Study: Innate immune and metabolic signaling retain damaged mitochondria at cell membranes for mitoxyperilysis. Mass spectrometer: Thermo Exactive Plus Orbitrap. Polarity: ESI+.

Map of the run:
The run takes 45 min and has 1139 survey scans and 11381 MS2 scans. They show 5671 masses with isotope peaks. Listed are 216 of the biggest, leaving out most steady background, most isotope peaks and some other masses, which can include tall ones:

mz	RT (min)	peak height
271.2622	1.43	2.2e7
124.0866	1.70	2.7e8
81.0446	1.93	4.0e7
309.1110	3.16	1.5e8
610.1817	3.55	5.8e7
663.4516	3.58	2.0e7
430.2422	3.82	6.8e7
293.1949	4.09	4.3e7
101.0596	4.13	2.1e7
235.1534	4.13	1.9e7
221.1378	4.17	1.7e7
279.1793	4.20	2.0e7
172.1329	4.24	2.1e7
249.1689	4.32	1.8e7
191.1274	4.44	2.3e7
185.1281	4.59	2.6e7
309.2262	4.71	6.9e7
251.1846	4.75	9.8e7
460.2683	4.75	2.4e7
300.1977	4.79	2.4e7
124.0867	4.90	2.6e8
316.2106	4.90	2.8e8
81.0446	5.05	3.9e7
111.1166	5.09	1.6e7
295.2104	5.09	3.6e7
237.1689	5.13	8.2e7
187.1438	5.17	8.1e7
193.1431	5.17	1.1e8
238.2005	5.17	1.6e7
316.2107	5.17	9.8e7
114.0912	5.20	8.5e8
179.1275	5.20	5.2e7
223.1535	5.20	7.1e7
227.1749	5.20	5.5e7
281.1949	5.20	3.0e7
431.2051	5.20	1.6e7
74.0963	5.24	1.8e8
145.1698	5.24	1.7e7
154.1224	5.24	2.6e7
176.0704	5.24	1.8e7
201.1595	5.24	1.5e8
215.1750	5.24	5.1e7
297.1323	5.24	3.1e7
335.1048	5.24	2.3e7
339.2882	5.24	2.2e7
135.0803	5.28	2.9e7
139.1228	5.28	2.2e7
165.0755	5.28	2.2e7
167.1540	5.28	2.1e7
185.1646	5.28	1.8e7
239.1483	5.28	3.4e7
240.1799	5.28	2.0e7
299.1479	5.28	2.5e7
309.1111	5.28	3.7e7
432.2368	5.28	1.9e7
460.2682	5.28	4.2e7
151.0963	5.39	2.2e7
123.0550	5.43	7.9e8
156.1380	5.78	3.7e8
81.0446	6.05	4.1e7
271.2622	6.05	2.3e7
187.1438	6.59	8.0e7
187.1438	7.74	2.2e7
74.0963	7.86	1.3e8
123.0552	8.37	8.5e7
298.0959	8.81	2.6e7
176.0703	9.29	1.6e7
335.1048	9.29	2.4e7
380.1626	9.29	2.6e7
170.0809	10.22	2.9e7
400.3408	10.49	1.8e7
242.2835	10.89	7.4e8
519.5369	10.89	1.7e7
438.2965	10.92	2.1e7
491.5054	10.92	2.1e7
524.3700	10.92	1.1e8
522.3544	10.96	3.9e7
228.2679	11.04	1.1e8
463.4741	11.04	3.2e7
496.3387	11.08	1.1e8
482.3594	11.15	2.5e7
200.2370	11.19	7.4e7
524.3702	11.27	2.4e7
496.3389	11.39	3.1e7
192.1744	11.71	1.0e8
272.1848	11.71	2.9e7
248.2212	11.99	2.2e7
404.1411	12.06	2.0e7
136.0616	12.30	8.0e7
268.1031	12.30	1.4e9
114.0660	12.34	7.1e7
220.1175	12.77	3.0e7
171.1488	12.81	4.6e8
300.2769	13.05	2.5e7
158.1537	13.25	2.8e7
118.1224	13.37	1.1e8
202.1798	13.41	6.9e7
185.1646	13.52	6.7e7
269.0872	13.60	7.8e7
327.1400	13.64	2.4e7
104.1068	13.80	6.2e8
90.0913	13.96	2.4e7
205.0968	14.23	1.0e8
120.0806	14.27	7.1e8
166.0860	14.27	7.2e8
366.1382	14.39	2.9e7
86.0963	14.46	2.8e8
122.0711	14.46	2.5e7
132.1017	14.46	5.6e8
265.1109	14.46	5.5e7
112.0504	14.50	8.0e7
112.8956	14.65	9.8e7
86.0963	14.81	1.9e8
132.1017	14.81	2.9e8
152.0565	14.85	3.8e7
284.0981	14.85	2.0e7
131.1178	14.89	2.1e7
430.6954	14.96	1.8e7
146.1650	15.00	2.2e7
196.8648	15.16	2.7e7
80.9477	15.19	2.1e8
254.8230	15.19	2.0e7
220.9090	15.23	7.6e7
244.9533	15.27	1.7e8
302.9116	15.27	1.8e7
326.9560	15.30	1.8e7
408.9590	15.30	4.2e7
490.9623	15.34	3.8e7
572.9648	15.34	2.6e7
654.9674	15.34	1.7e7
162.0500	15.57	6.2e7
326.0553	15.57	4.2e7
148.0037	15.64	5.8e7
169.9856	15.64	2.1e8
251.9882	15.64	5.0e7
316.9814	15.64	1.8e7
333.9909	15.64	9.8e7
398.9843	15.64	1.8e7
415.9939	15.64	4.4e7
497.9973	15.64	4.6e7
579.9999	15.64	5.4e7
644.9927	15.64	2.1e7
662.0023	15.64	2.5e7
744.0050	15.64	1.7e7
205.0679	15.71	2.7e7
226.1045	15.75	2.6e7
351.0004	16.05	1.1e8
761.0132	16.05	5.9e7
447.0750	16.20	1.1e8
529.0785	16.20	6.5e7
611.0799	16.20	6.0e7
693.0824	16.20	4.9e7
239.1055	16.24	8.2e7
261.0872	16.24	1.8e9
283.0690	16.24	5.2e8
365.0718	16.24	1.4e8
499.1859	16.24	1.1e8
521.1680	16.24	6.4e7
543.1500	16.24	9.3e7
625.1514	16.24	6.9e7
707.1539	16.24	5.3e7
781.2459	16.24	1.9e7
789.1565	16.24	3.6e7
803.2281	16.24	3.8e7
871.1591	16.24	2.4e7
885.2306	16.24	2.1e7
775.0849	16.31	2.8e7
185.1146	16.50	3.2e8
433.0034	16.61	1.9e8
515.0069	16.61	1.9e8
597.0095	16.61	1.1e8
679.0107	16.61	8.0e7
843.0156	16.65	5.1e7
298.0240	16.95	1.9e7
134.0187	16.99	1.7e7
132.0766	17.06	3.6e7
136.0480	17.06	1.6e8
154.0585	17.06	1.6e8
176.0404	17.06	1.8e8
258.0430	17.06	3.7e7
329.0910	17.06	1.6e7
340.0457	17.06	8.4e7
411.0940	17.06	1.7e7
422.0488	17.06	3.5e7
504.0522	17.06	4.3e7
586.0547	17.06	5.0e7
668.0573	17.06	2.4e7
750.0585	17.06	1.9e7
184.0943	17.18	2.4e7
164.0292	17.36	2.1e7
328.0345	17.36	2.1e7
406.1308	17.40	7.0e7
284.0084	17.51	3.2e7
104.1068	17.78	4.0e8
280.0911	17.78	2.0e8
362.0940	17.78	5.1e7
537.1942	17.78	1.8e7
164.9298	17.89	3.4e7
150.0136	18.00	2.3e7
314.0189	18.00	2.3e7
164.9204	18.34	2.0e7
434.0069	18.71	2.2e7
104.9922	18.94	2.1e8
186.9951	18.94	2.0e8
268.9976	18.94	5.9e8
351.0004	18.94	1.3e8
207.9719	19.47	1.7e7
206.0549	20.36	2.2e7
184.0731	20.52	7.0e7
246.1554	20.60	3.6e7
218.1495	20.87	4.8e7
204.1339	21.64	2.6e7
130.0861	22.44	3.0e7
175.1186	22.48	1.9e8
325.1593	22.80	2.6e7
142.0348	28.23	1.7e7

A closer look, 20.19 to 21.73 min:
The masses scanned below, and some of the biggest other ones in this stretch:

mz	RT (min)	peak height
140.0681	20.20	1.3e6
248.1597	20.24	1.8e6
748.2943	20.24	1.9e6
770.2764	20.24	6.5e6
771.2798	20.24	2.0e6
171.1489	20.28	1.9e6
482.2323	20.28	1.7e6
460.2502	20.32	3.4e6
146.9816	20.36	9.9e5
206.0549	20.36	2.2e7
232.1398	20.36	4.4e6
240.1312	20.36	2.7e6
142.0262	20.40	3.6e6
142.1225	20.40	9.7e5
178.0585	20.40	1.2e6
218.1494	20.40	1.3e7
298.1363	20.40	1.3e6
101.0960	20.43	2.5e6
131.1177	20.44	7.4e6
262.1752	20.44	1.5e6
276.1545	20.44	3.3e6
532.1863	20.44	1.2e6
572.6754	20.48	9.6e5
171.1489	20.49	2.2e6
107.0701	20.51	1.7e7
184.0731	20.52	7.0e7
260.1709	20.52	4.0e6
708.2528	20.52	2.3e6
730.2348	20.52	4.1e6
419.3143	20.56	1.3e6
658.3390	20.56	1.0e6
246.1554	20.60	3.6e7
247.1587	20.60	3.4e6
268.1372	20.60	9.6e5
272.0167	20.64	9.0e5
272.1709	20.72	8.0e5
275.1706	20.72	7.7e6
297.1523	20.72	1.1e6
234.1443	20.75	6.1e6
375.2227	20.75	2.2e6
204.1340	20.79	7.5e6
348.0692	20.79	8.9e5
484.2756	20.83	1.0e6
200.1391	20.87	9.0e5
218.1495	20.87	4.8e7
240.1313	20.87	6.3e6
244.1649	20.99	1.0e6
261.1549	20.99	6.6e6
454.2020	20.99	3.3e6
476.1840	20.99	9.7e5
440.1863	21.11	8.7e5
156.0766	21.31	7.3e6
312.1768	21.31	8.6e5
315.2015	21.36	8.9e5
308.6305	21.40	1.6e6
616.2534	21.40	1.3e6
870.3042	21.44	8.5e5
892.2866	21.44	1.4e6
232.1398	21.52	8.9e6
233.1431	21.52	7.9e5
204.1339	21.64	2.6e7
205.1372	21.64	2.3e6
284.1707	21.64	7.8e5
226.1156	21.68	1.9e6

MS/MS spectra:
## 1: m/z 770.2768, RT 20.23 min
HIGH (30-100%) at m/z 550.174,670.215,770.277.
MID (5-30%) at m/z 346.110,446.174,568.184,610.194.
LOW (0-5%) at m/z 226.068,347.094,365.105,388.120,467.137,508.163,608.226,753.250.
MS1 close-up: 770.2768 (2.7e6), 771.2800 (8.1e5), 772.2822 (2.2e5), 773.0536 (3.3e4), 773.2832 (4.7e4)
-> C28H49N3NaO20+; most likely C28H49N3O20 as [M+Na]+. No structure assigned. Likely class: Organooxygen compounds.
Peak assignments:
- m/z 770.277 C28H49N3NaO20+ (precursor)
- m/z 670.215 C24H41NNaO19+ (loss of C4H8N2O)
- m/z 446.174 C16H29N3NaO10+
- m/z 226.068 C8H13NNaO5+

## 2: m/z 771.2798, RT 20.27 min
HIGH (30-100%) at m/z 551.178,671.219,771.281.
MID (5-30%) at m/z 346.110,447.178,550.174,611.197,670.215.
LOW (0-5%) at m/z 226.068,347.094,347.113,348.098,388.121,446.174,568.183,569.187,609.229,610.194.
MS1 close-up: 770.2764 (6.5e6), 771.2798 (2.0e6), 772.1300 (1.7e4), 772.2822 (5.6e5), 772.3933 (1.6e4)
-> Ion formula probably C28H49N3NaO20+. Likely class: Organooxygen compounds. What was isolated is the M+1 isotope of that ion.

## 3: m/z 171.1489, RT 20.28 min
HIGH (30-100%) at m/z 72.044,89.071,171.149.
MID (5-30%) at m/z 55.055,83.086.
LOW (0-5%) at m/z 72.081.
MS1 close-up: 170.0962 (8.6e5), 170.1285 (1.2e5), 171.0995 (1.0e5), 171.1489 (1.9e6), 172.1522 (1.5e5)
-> C9H19N2O+; most likely C9H18N2O as [M+H]+. No structure assigned.
Peak assignments:
- m/z 171.149 C9H19N2O+ (precursor)
- m/z 89.071 C3H9N2O+ (loss of C6H10)
- m/z 83.086 C6H11+ (loss of C3H8N2O)
- m/z 72.044 C3H6NO+ (loss of C6H13N)
- m/z 55.055 C4H7+ (loss of C5H12N2O)
Candidates for C9H18N2O [M+H]+, with the chance of each:
- 3-Cyclohexyl-1,1-dimethylurea, CN(C)C(=O)NC1CCCCC1, p=0.28
- something else, p=0.72

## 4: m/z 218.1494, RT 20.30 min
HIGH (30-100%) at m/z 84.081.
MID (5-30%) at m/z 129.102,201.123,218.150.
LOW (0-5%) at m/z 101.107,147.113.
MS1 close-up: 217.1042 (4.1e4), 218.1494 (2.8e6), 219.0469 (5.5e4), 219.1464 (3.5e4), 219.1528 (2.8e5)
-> The ion is C9H20N3O3+. Likely class: Carboxylic acids and derivatives.
Peak assignments:
- m/z 218.150 C9H20N3O3+ (precursor)
- m/z 201.123 C9H17N2O3+ (loss of NH3)
- m/z 147.113 C6H15N2O2+ (loss of C3H5NO)
- m/z 129.102 C6H13N2O+ (loss of C3H7NO2)
- m/z 84.081 C5H10N+ (loss of C4H10N2O3)

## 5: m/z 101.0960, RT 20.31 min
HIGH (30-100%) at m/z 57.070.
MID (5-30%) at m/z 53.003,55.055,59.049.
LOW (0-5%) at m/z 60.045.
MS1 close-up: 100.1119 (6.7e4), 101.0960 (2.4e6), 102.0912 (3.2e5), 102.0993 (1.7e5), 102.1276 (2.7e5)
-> C6H13O+; most likely C6H12O as [M+H]+. No structure assigned. Likely class: Organooxygen compounds.
Peak assignments:
- m/z 59.049 C3H7O+ (loss of C3H6)
- m/z 57.070 C4H9+ (loss of C2H4O)
- m/z 55.055 C4H7+ (loss of C2H6O)
Candidates, with the chance of each:
- n-Butyl vinyl ether, C=COCCCC as [M+H]+, p=0.16
- 2-Butoxyethanol, CCCCOCCO as [M+H-H2O]+, p=0.04
- 1-ethenoxy-2-methylpropane, C=COCC(C)C as [M+H]+, p=0.04
- 3-methylpentanal, CCC(C)CC=O as [M+H]+, p=0.03
- 3,3-Dimethylbutyraldehyde, CC(C)(C)CC=O as [M+H]+, p=0.03
- something else, p=0.70

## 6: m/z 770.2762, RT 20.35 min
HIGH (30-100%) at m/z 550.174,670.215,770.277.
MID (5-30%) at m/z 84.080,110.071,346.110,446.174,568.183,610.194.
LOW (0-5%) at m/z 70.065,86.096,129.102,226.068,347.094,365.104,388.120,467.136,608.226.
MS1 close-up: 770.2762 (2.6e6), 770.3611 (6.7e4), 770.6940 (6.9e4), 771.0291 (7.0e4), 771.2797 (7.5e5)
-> C28H49N3NaO20+; most likely C28H49N3O20 as [M+Na]+. No structure assigned. Likely class: Organooxygen compounds.
Peak assignments:
- m/z 770.277 C28H49N3NaO20+ (precursor)
- m/z 670.215 C24H41NNaO19+ (loss of C4H8N2O)
- m/z 446.174 C16H29N3NaO10+
- m/z 226.068 C8H13NNaO5+
- m/z 110.071 C5H8N3+
- m/z 84.080 C5H10N+
- m/z 70.065 C4H8N+

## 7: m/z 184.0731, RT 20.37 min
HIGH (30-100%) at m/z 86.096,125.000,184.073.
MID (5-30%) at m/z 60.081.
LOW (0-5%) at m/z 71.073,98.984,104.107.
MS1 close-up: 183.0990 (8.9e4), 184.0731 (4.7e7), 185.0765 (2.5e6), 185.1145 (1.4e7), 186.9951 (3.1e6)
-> The ion is C5H15NO4P+.
Peak assignments:
- m/z 184.073 C5H15NO4P+ (precursor)
- m/z 125.000 C2H6O4P+ (loss of C3H9N)
- m/z 86.096 C5H12N+ (loss of H3PO4)
- m/z 60.081 C3H10N+ (loss of C2H5O4P)

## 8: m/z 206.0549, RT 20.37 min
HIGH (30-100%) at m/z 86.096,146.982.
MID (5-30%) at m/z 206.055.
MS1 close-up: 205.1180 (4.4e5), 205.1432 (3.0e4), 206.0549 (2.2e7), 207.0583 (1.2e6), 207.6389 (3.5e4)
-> Likely Phosphocholine, C[N+](C)(C)CCOP(=O)([O-])O (C5H14NO4P, [M+Na]+). Likely class: Organic phosphoric acids and derivatives.
Peak assignments:
- m/z 206.055 C5H14NNaO4P+ (precursor)
- m/z 146.982 C2H5NaO4P+ (loss of C3H9N)
- m/z 86.096 C5H12N+ (loss of H2NaO4P)
Candidates for C5H14NO4P [M+Na]+, with the chance of each:
- Phosphocholine, C[N+](C)(C)CCOP(=O)([O-])O, p=0.90
- something else, p=0.10

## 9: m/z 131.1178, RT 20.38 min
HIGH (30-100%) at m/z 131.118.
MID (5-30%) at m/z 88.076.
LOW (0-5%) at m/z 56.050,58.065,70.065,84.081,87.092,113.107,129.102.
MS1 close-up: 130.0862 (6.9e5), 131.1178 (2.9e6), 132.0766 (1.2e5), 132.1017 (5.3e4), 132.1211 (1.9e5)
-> C6H14N2O, [M+H]+: 1-Piperazineethanol or an isomer (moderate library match). OCCN1CCNCC1.
Peak assignments:
- m/z 131.118 C6H15N2O+ (precursor)
- m/z 113.107 C6H13N2+ (loss of H2O)
- m/z 88.076 C4H10NO+ (loss of C2H5N)
- m/z 84.081 C5H10N+ (loss of CH5NO)
- m/z 70.065 C4H8N+ (loss of C2H7NO)
- m/z 58.065 C3H8N+ (loss of C3H7NO)
- m/z 56.050 C3H6N+ (loss of C3H9NO)

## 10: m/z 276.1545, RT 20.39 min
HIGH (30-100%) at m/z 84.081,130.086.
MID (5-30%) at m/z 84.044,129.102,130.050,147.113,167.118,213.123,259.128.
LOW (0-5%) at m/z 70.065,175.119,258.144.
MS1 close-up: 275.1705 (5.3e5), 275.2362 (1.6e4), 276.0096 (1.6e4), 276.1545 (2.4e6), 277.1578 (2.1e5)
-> C11H21N3O5, [M+H]+, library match (level 2). SMILES NC(CCCCNC(=O)CCC(N)C(=O)O)C(=O)O. (Organic acids and derivatives > Carboxylic acids and derivatives).
Peak assignments:
- m/z 259.128 C11H19N2O5+ (loss of NH3)
- m/z 258.144 C11H20N3O4+ (loss of H2O)
- m/z 213.123 C10H17N2O3+ (loss of CH5NO2)
- m/z 167.118 C9H15N2O+ (loss of C2H7NO4)
- m/z 147.113 C6H15N2O2+ (loss of C5H7NO3)
- m/z 130.086 C6H12NO2+ (loss of C5H10N2O3)
- m/z 130.050 C5H8NO3+ (loss of C6H14N2O2)
- m/z 129.102 C6H13N2O+ (loss of C5H9NO4)
- m/z 84.081 C5H10N+ (loss of C6H12N2O5)
- m/z 84.044 C4H6NO+ (loss of C7H16N2O4)
- m/z 70.065 C4H8N+

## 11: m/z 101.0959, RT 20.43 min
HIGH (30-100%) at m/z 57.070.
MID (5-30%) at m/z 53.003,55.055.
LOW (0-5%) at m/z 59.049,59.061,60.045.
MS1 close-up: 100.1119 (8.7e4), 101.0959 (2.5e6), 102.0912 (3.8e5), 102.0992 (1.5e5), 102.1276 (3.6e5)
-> C6H13O+; most likely C6H12O as [M+H]+. No structure assigned. Likely class: Organooxygen compounds.
Peak assignments:
- m/z 59.049 C3H7O+ (loss of C3H6)
- m/z 57.070 C4H9+ (loss of C2H4O)
- m/z 55.055 C4H7+ (loss of C2H6O)
Candidates, with the chance of each:
- n-Butyl vinyl ether, C=COCCCC as [M+H]+, p=0.16
- 2-Butoxyethanol, CCCCOCCO as [M+H-H2O]+, p=0.04
- 1-ethenoxy-2-methylpropane, C=COCC(C)C as [M+H]+, p=0.04
- 3-methylpentanal, CCC(C)CC=O as [M+H]+, p=0.03
- 3,3-Dimethylbutyraldehyde, CC(C)(C)CC=O as [M+H]+, p=0.03
- something else, p=0.70

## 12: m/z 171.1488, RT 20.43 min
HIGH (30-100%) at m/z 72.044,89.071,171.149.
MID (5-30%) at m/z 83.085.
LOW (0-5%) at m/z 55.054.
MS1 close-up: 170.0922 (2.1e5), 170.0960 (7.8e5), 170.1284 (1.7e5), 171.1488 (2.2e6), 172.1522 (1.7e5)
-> C9H19N2O+; most likely C9H18N2O as [M+H]+. No structure assigned.
Peak assignments:
- m/z 171.149 C9H19N2O+ (precursor)
- m/z 89.071 C3H9N2O+ (loss of C6H10)
- m/z 83.085 C6H11+ (loss of C3H8N2O)
- m/z 72.044 C3H6NO+ (loss of C6H13N)
- m/z 55.054 C4H7+ (loss of C5H12N2O)
Candidates for C9H18N2O [M+H]+, with the chance of each:
- 3-Cyclohexyl-1,1-dimethylurea, CN(C)C(=O)NC1CCCCC1, p=0.28
- something else, p=0.72

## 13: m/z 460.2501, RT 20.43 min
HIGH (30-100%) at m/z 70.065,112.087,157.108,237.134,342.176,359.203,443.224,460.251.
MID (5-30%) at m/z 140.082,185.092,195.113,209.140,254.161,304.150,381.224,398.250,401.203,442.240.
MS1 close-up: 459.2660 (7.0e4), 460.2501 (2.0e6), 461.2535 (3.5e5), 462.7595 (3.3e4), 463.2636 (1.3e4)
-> C18H34N7O7+; most likely C18H33N7O7 as [M+H]+. No structure assigned. Likely class: Polypeptides.
Peak assignments:
- m/z 460.251 C18H34N7O7+ (precursor)
- m/z 443.224 C18H31N6O7+ (loss of NH3)
- m/z 442.240 C18H32N7O6+ (loss of H2O)
- m/z 401.203 C17H29N4O7+ (loss of CH5N3)
- m/z 398.250 C17H32N7O4+ (loss of CH2O3)
- m/z 381.224 C17H29N6O4+ (loss of CH5NO3)
- m/z 359.203 C14H27N6O5+ (loss of C4H7NO2)
- m/z 342.176 C14H24N5O5+ (loss of C4H10N2O2)
- m/z 304.150 C12H22N3O6+ (loss of C6H12N4O)
- m/z 237.134 C11H17N4O2+
- m/z 209.140 C10H17N4O+
- m/z 195.113 C10H15N2O2+
- m/z 185.092 C8H13N2O3+
- m/z 157.108 C6H13N4O+
- m/z 140.082 C6H10N3O+
- m/z 112.087 C5H10N3+
- m/z 70.065 C4H8N+
Candidates for C18H33N7O7 [M+H]+, with the chance of each:
- CC(O)C(NC(=O)C(CO)NC(=O)C1CCCN1C(=O)C(N)CCCNC(=N)N)C(=O)O (in silico), p=0.10
- something else, p=0.90

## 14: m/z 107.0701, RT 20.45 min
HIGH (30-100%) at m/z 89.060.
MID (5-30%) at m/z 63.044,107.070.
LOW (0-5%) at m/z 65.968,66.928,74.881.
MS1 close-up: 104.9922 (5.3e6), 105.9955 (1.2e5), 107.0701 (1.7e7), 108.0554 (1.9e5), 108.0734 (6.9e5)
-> The ion is C4H11O3+. Likely class: Organooxygen compounds.
Peak assignments:
- m/z 107.070 C4H11O3+ (precursor)
- m/z 89.060 C4H9O2+ (loss of H2O)
- m/z 63.044 C2H7O2+ (loss of C2H4O)

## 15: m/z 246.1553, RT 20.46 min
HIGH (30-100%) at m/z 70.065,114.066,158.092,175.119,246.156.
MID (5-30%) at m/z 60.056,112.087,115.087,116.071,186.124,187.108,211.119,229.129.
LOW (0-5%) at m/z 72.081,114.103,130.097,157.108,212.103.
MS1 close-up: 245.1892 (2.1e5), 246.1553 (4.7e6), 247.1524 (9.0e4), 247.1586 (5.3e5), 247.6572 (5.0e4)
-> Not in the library, but it fragments like C4:0 N-Acyl Arginine (CCCC(=O)NC(CCCN=C(N)N)C(=O)O) offset by +0.9952 = +N -CH. Ion C9H20N5O3+, neutral C9H19N5O3. Treat the relationship as a lead only.
Peak assignments:
- m/z 246.156 C9H20N5O3+ (precursor)
- m/z 229.129 C9H17N4O3+ (loss of NH3)
- m/z 211.119 C9H15N4O2+ (loss of H2O + NH3)
- m/z 187.108 C8H15N2O3+ (loss of CH5N3)
- m/z 186.124 C8H16N3O2+ (loss of CH4N2O)
- m/z 175.119 C6H15N4O2+ (loss of C3H5NO)
- m/z 158.092 C6H12N3O2+ (loss of C3H8N2O)
- m/z 157.108 C6H13N4O+ (loss of C3H7NO2)
- m/z 130.097 C5H12N3O+ (loss of C4H8N2O2)
- m/z 116.071 C5H10NO2+ (loss of C4H10N4O)
- m/z 115.087 C5H11N2O+ (loss of C4H9N3O2)
- m/z 114.103 C5H12N3+ (loss of C4H8N2O3)
- m/z 114.066 C4H8N3O+ (loss of C5H12N2O2)
- m/z 112.087 C5H10N3+ (loss of C4H10N2O3)
- m/z 72.081 C4H10N+ (loss of C5H10N4O3)
- m/z 70.065 C4H8N+ (loss of C5H12N4O3)

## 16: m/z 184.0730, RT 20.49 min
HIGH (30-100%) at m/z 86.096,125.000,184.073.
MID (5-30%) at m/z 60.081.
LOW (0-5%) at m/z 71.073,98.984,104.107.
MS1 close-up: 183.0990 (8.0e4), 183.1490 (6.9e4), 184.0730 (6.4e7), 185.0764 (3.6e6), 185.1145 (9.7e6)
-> The ion is C10H11NNaO+. Possibly formed in the source.

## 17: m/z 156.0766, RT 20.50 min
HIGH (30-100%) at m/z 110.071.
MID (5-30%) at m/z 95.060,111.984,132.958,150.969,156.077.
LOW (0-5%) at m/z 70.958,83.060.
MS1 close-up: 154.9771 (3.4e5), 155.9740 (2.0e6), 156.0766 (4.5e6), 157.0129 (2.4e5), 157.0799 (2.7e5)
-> Tentatively histidine, NC(Cc1c[nH]cn1)C(=O)O (C6H9N3O2, [M+H]+). Likely class: Carboxylic acids and derivatives.
Peak assignments:
- m/z 156.077 C6H10N3O2+ (precursor)
- m/z 110.071 C5H8N3+ (loss of CH2O2)
- m/z 95.060 C5H7N2+ (loss of CH3NO2)
Candidates for C6H9N3O2 [M+H]+, with the chance of each:
- histidine, NC(Cc1c[nH]cn1)C(=O)O, p=0.67
- something else, p=0.33

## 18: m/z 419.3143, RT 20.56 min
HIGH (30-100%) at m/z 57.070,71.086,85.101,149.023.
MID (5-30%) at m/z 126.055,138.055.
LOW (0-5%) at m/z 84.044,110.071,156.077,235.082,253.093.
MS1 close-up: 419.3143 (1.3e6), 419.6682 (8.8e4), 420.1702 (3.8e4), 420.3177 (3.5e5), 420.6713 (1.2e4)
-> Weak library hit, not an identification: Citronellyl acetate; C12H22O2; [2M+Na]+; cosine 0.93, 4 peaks. Candidate ion formulas, none certain: C26H43O4+ 0.82. The first would be C26H42O4 as [M+H]+. If C26H43O4+: fragment formulas: 149.023 C8H5O3+, 85.101 C6H13+, 71.086 C5H11+, 57.070 C4H9+.

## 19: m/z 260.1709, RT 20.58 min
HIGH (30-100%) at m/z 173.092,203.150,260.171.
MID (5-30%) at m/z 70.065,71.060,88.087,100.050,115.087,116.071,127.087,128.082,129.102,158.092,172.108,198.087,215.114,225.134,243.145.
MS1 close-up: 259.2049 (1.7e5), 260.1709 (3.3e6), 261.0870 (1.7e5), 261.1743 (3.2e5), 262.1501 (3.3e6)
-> C10H22N5O3+; most likely C10H21N5O3 as [M+H]+. No structure assigned. Likely class: Carboxylic acids and derivatives.
Peak assignments:
- m/z 260.171 C10H22N5O3+ (precursor)
- m/z 243.145 C10H19N4O3+ (loss of NH3)
- m/z 225.134 C10H17N4O2+ (loss of H2O + NH3)
- m/z 215.114 C8H15N4O3+ (loss of C2H7N)
- m/z 203.150 C8H19N4O2+ (loss of C2H3NO)
- m/z 173.092 C7H13N2O3+ (loss of C3H9N3)
- m/z 172.108 C7H14N3O2+ (loss of C3H8N2O)
- m/z 158.092 C6H12N3O2+ (loss of C4H10N2O)
- m/z 129.102 C6H13N2O+ (loss of C4H9N3O2)
- m/z 128.082 C5H10N3O+ (loss of C5H12N2O2)
- m/z 127.087 C6H11N2O+ (loss of C4H11N3O2)
- m/z 116.071 C5H10NO2+ (loss of C5H12N4O)
- m/z 115.087 C5H11N2O+ (loss of C5H11N3O2)
- m/z 100.050 C3H6N3O+ (loss of C7H16N2O2)
- m/z 88.087 C3H10N3+ (loss of C7H12N2O3)
- m/z 71.060 C3H7N2+ (loss of C7H15N3O3)
- m/z 70.065 C4H8N+ (loss of C6H14N4O3)
Candidates for C10H21N5O3 [M+H]+, with the chance of each:
- CN(C)C(=N)NCCCC(NC(=O)CN)C(=O)O (in silico), p=0.13
- CN(C)C(=N)NCCCC(N)C(=O)NCC(=O)O (in silico), p=0.06
- something else, p=0.81

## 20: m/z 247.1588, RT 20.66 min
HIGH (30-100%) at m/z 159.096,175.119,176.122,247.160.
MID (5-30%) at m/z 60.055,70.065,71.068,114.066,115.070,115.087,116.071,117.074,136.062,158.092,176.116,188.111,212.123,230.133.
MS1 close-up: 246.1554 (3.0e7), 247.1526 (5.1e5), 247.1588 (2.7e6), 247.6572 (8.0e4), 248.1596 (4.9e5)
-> The ion is C9H20N5O3+. What was isolated is the M+1 isotope of that ion.

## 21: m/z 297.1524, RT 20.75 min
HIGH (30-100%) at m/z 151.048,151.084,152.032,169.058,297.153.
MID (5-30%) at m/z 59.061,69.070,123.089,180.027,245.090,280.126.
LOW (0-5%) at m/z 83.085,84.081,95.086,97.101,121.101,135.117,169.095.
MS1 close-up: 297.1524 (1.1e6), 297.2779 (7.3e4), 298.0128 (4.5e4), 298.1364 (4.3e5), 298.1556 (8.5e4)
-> Tentatively Lys-Gln, NCCCCC(N)C(=O)NC(CCC(N)=O)C(=O)O or a related isomer (C11H22N4O4, [M+Na]+). Likely class: Carboxylic acids and derivatives.
Peak assignments:
- m/z 297.153 C11H22N4NaO4+ (precursor)
- m/z 280.126 C11H19N3NaO4+ (loss of NH3)
- m/z 180.027 C6H7NNaO4+ (loss of C5H15N3)
- m/z 169.058 C5H10N2NaO3+ (loss of C6H12N2O)
- m/z 152.032 C5H7NNaO3+ (loss of C6H15N3O)
- m/z 151.084 C6H12N2NaO+ (loss of C5H10N2O3)
- m/z 151.048 C5H8N2NaO2+ (loss of C6H14N2O2)
- m/z 123.089 C5H12N2Na+ (loss of C6H10N2O4)
- m/z 97.101 C7H13+
- m/z 69.070 C5H9+
- m/z 59.061 C2H7N2+
Candidates for C11H22N4O4 [M+Na]+, with the chance of each:
- Lys-Gln, NCCCCC(N)C(=O)NC(CCC(N)=O)C(=O)O, p=0.28
- something else, p=0.72

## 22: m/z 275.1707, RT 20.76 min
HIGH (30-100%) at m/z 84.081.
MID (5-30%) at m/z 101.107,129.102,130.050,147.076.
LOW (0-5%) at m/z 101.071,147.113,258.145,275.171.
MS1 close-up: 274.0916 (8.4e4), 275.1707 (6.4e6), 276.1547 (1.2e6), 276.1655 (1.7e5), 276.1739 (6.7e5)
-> Elutes with scan 21, and together they fit one molecule, C11H22N4O4, as [M+Na]+ there and [M+H]+ here. Tentatively Lys-Gln, NCCCCC(N)C(=O)NC(CCC(N)=O)C(=O)O or a related isomer (C11H22N4O4, [M+H]+). Likely class: Carboxylic acids and derivatives.
Peak assignments:
- m/z 275.171 C11H23N4O4+ (precursor)
- m/z 147.076 C5H11N2O3+ (loss of C6H12N2O)
- m/z 130.050 C5H8NO3+ (loss of C6H15N3O)
- m/z 129.102 C6H13N2O+ (loss of C5H10N2O3)
- m/z 101.107 C5H13N2+ (loss of C6H10N2O4)
- m/z 84.081 C5H10N+ (loss of C6H13N3O4)

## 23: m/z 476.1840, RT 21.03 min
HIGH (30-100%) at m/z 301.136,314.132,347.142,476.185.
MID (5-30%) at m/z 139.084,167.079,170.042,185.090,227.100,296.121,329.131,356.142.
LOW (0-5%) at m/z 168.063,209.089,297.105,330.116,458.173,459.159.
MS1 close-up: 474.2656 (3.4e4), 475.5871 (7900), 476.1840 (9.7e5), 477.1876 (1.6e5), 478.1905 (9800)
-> Ion formula probably C17H31N3NaO11+.
Peak assignments:
- m/z 476.185 C17H31N3NaO11+ (precursor)
- m/z 459.159 C17H28N2NaO11+ (loss of NH3)
- m/z 458.173 C17H29N3NaO10+ (loss of H2O)
- m/z 356.142 C13H23N3NaO7+ (loss of C4H8O4)
- m/z 347.142 C12H24N2NaO8+ (loss of C5H7NO3)
- m/z 329.131 C12H22N2NaO7+ (loss of C5H9NO4)
- m/z 314.132 C11H21N3NaO6+ (loss of C6H10O5)
- m/z 301.136 C11H22N2NaO6+ (loss of C6H9NO5)
- m/z 297.105 C11H18N2NaO6+ (loss of C6H13NO5)
- m/z 296.121 C11H19N3NaO5+ (loss of C6H12O6)
- m/z 227.100 C8H16N2NaO4+
- m/z 209.089 C8H14N2NaO3+
- m/z 185.090 C6H14N2NaO3+
- m/z 170.042 C5H9NNaO4+
- m/z 168.063 C6H11NNaO3+
- m/z 167.079 C6H12N2NaO2+
- m/z 139.084 C5H12N2NaO+

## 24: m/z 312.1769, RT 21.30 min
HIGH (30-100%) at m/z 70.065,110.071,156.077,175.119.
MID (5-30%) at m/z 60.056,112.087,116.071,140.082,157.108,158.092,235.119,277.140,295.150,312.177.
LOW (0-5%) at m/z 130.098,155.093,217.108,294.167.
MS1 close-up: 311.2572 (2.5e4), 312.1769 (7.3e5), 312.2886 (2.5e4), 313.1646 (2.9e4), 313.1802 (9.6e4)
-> Tentatively arginylhistidine, N=C(N)NCCCC(N)C(=O)NC(Cc1cnc[nH]1)C(=O)O or a related isomer (C12H21N7O3, [M+H]+). Likely class: Carboxylic acids and derivatives.
Peak assignments:
- m/z 312.177 C12H22N7O3+ (precursor)
- m/z 295.150 C12H19N6O3+ (loss of NH3)
- m/z 294.167 C12H20N7O2+ (loss of H2O)
- m/z 277.140 C12H17N6O2+ (loss of H2O + NH3)
- m/z 235.119 C11H15N4O2+ (loss of CH7N3O)
- m/z 175.119 C6H15N4O2+ (loss of C6H7N3O)
- m/z 158.092 C6H12N3O2+ (loss of C6H10N4O)
- m/z 157.108 C6H13N4O+ (loss of C6H9N3O2)
- m/z 156.077 C6H10N3O2+ (loss of C6H12N4O)
- m/z 155.093 C6H11N4O+ (loss of C6H11N3O2)
- m/z 140.082 C6H10N3O+ (loss of C6H12N4O2)
- m/z 130.098 C5H12N3O+ (loss of C7H10N4O2)
- m/z 116.071 C5H10NO2+ (loss of C7H12N6O)
- m/z 112.087 C5H10N3+
- m/z 110.071 C5H8N3+
- m/z 70.065 C4H8N+
Candidates for C12H21N7O3 [M+H]+, with the chance of each:
- arginylhistidine, N=C(N)NCCCC(N)C(=O)NC(Cc1cnc[nH]1)C(=O)O, p=0.32
- histidylarginine, NC(N)=NCCCC(NC(=O)C(N)Cc1cnc[nH]1)C(=O)O, p=0.05
- something else, p=0.63

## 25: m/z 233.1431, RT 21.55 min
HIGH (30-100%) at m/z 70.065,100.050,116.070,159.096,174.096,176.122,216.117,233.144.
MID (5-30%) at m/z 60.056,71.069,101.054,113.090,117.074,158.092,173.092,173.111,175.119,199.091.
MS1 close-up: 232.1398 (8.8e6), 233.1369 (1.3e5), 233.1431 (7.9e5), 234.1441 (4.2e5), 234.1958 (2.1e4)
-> The ion is C8H18N5O3+. What was isolated is the M+1 isotope of that ion.

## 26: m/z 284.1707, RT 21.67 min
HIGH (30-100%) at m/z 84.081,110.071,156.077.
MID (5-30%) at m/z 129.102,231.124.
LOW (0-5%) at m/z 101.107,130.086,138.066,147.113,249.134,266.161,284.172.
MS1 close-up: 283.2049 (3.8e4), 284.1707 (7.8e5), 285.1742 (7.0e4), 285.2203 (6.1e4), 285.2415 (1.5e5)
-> Tentatively Histidinyl-Lysine, NCCCCC(NC(=O)C(N)Cc1c[nH]cn1)C(=O)O or a related isomer (C12H21N5O3, [M+H]+). Likely class: Carboxylic acids and derivatives.
Peak assignments:
- m/z 284.172 C12H22N5O3+ (precursor)
- m/z 266.161 C12H20N5O2+ (loss of H2O)
- m/z 249.134 C12H17N4O2+ (loss of H2O + NH3)
- m/z 231.124 C12H15N4O+ (loss of 2 H2O + NH3)
- m/z 156.077 C6H10N3O2+ (loss of C6H12N2O)
- m/z 130.086 C6H12NO2+ (loss of C6H10N4O)
- m/z 129.102 C6H13N2O+ (loss of C6H9N3O2)
- m/z 110.071 C5H8N3+ (loss of C7H14N2O3)
- m/z 84.081 C5H10N+

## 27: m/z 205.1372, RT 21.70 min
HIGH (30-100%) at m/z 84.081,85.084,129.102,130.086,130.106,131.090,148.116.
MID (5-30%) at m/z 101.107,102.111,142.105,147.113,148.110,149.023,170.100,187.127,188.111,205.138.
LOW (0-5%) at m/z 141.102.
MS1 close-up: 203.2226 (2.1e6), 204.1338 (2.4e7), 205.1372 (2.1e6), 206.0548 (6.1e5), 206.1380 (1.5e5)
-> The ion is C8H18N3O3+. What was isolated is the M+1 isotope of that ion.

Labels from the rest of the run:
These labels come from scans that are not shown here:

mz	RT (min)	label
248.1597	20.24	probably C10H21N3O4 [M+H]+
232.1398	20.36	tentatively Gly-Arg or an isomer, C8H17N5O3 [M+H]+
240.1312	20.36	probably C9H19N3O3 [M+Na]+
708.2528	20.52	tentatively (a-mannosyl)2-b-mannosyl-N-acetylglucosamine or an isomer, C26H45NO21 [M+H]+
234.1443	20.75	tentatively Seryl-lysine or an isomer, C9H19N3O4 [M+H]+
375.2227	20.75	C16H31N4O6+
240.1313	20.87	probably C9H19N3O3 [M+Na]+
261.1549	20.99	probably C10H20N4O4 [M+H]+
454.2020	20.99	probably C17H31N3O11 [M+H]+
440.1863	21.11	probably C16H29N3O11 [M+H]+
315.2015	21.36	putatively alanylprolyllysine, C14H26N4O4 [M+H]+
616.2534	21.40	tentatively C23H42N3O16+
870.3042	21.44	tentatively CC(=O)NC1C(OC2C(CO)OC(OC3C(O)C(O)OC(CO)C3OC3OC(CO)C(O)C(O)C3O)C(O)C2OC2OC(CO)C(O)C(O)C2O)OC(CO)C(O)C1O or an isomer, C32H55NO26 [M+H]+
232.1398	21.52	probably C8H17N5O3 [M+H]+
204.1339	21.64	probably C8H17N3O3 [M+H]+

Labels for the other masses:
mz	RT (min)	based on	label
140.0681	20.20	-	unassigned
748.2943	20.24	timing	probably [M+H]+ of the molecule that gives 770.2764 (C28H49N3O20)
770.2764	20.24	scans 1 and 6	probably C28H49N3O20 [M+Na]+
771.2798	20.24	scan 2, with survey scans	probably an isotope peak of 770.2764
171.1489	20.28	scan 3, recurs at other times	probably C9H18N2O [M+H]+ (perhaps background, or a peak's tail)
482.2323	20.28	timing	probably [M+Na]+ of the molecule that gives 460.2502 (C18H33N7O7)
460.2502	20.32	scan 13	probably C18H33N7O7 [M+H]+
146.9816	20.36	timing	probably an in-source fragment of the molecule that gives 206.0549 (likely Phosphocholine)
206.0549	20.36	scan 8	likely Phosphocholine, C5H14NO4P [M+Na]+
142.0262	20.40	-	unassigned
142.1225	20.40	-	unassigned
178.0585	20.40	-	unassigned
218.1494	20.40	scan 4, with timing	probably [M+H]+ of the molecule that gives 240.1312 (C9H19N3O3)
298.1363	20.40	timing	probably [M+Na]+ of the molecule that gives 276.1545 (putatively NC(CCCCNC(=O)CCC(N)C(=O)O)C(=O)O)
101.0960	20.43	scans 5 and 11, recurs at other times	probably C6H12O [M+H]+ (perhaps background, or a peak's tail)
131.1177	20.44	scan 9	tentatively 1-Piperazineethanol or an isomer, C6H14N2O [M+H]+, usually a lab contaminant
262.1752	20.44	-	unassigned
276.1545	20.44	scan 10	putatively NC(CCCCNC(=O)CCC(N)C(=O)O)C(=O)O, C11H21N3O5 [M+H]+
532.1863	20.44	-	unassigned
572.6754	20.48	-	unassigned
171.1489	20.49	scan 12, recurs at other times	probably C9H18N2O [M+H]+ (perhaps background, or a peak's tail)
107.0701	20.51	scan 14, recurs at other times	C4H11O3+ (perhaps background, or a peak's tail)
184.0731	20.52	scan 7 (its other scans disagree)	C5H15NO4P+
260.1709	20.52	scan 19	probably C10H21N5O3 [M+H]+
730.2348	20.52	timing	probably [M+Na]+ of the molecule that gives 708.2528 (tentatively (a-mannosyl)2-b-mannosyl-N-acetylglucosamine or an isomer)
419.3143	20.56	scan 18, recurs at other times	unassigned (perhaps background, or a peak's tail)
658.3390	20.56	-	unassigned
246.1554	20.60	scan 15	C9H20N5O3+
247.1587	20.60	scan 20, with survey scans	probably an isotope peak of 246.1554
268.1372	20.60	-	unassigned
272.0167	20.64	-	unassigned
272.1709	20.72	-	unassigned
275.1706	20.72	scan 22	tentatively Lys-Gln or an isomer, C11H22N4O4 [M+H]+
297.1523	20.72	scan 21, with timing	probably [M+Na]+ of the molecule that gives 275.1706 (tentatively Lys-Gln or an isomer)
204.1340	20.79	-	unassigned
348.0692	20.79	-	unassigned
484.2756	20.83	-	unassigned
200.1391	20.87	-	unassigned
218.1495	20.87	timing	probably [M+H]+ of the molecule that gives 240.1313 (C9H19N3O3)
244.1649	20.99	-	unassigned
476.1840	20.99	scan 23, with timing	probably [M+Na]+ of the molecule that gives 454.2020 (C17H31N3O11)
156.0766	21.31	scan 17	tentatively histidine, C6H9N3O2 [M+H]+
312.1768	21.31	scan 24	tentatively arginylhistidine or an isomer, C12H21N7O3 [M+H]+
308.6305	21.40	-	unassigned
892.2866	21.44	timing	probably [M+Na]+ of the molecule that gives 870.3042 (C32H55NO26)
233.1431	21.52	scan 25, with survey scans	probably an isotope peak of 232.1398
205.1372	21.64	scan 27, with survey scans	probably an isotope peak of 204.1339
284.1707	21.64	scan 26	tentatively Histidinyl-Lysine or an isomer, C12H21N5O3 [M+H]+
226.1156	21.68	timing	probably [M+Na]+ of the molecule that gives 204.1339 (C8H17N3O3)

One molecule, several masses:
- At 20.24 min, 2 masses probably come from one molecule, C28H49N3O20: 770.2764 [M+Na]+ and 748.2943 [M+H]+.
- At 20.32 min, 2 masses probably come from one molecule, C18H33N7O7: 460.2502 [M+H]+ and 482.2323 [M+Na]+.
- At 20.36 min, 2 masses probably come from one molecule, likely Phosphocholine (C5H14NO4P): 206.0549 [M+Na]+ and 146.9816 fragment.
- At 20.36 min, 2 masses probably come from one molecule, C9H19N3O3: 240.1312 [M+Na]+ and 218.1494 [M+H]+.
- At 20.44 min, 2 masses probably come from one molecule, putatively NC(CCCCNC(=O)CCC(N)C(=O)O)C(=O)O (C11H21N3O5): 276.1545 [M+H]+ and 298.1363 [M+Na]+.
- At 20.52 min, 2 masses probably come from one molecule, tentatively (a-mannosyl)2-b-mannosyl-N-acetylglucosamine or an isomer (C26H45NO21): 708.2528 [M+H]+ and 730.2348 [M+Na]+.
- At 20.72 min, 2 masses probably come from one molecule, tentatively Lys-Gln or an isomer (C11H22N4O4): 275.1706 [M+H]+ and 297.1523 [M+Na]+.
- At 20.87 min, 2 masses probably come from one molecule, C9H19N3O3: 240.1313 [M+Na]+ and 218.1495 [M+H]+.
- At 20.99 min, 2 masses probably come from one molecule, C17H31N3O11: 454.2020 [M+H]+ and 476.1840 [M+Na]+.
- At 21.44 min, 2 masses probably come from one molecule, tentatively CC(=O)NC1C(OC2C(CO)OC(OC3C(O)C(O)OC(CO)C3OC3OC(CO)C(O)C(O)C3O)C(O)C2OC2OC(CO)C(O)C(O)C2O)OC(CO)C(O)C1O or an isomer (C32H55NO26): 870.3042 [M+H]+ and 892.2866 [M+Na]+.
- At 21.64 min, 2 masses probably come from one molecule, C8H17N3O3: 204.1339 [M+H]+ and 226.1156 [M+Na]+.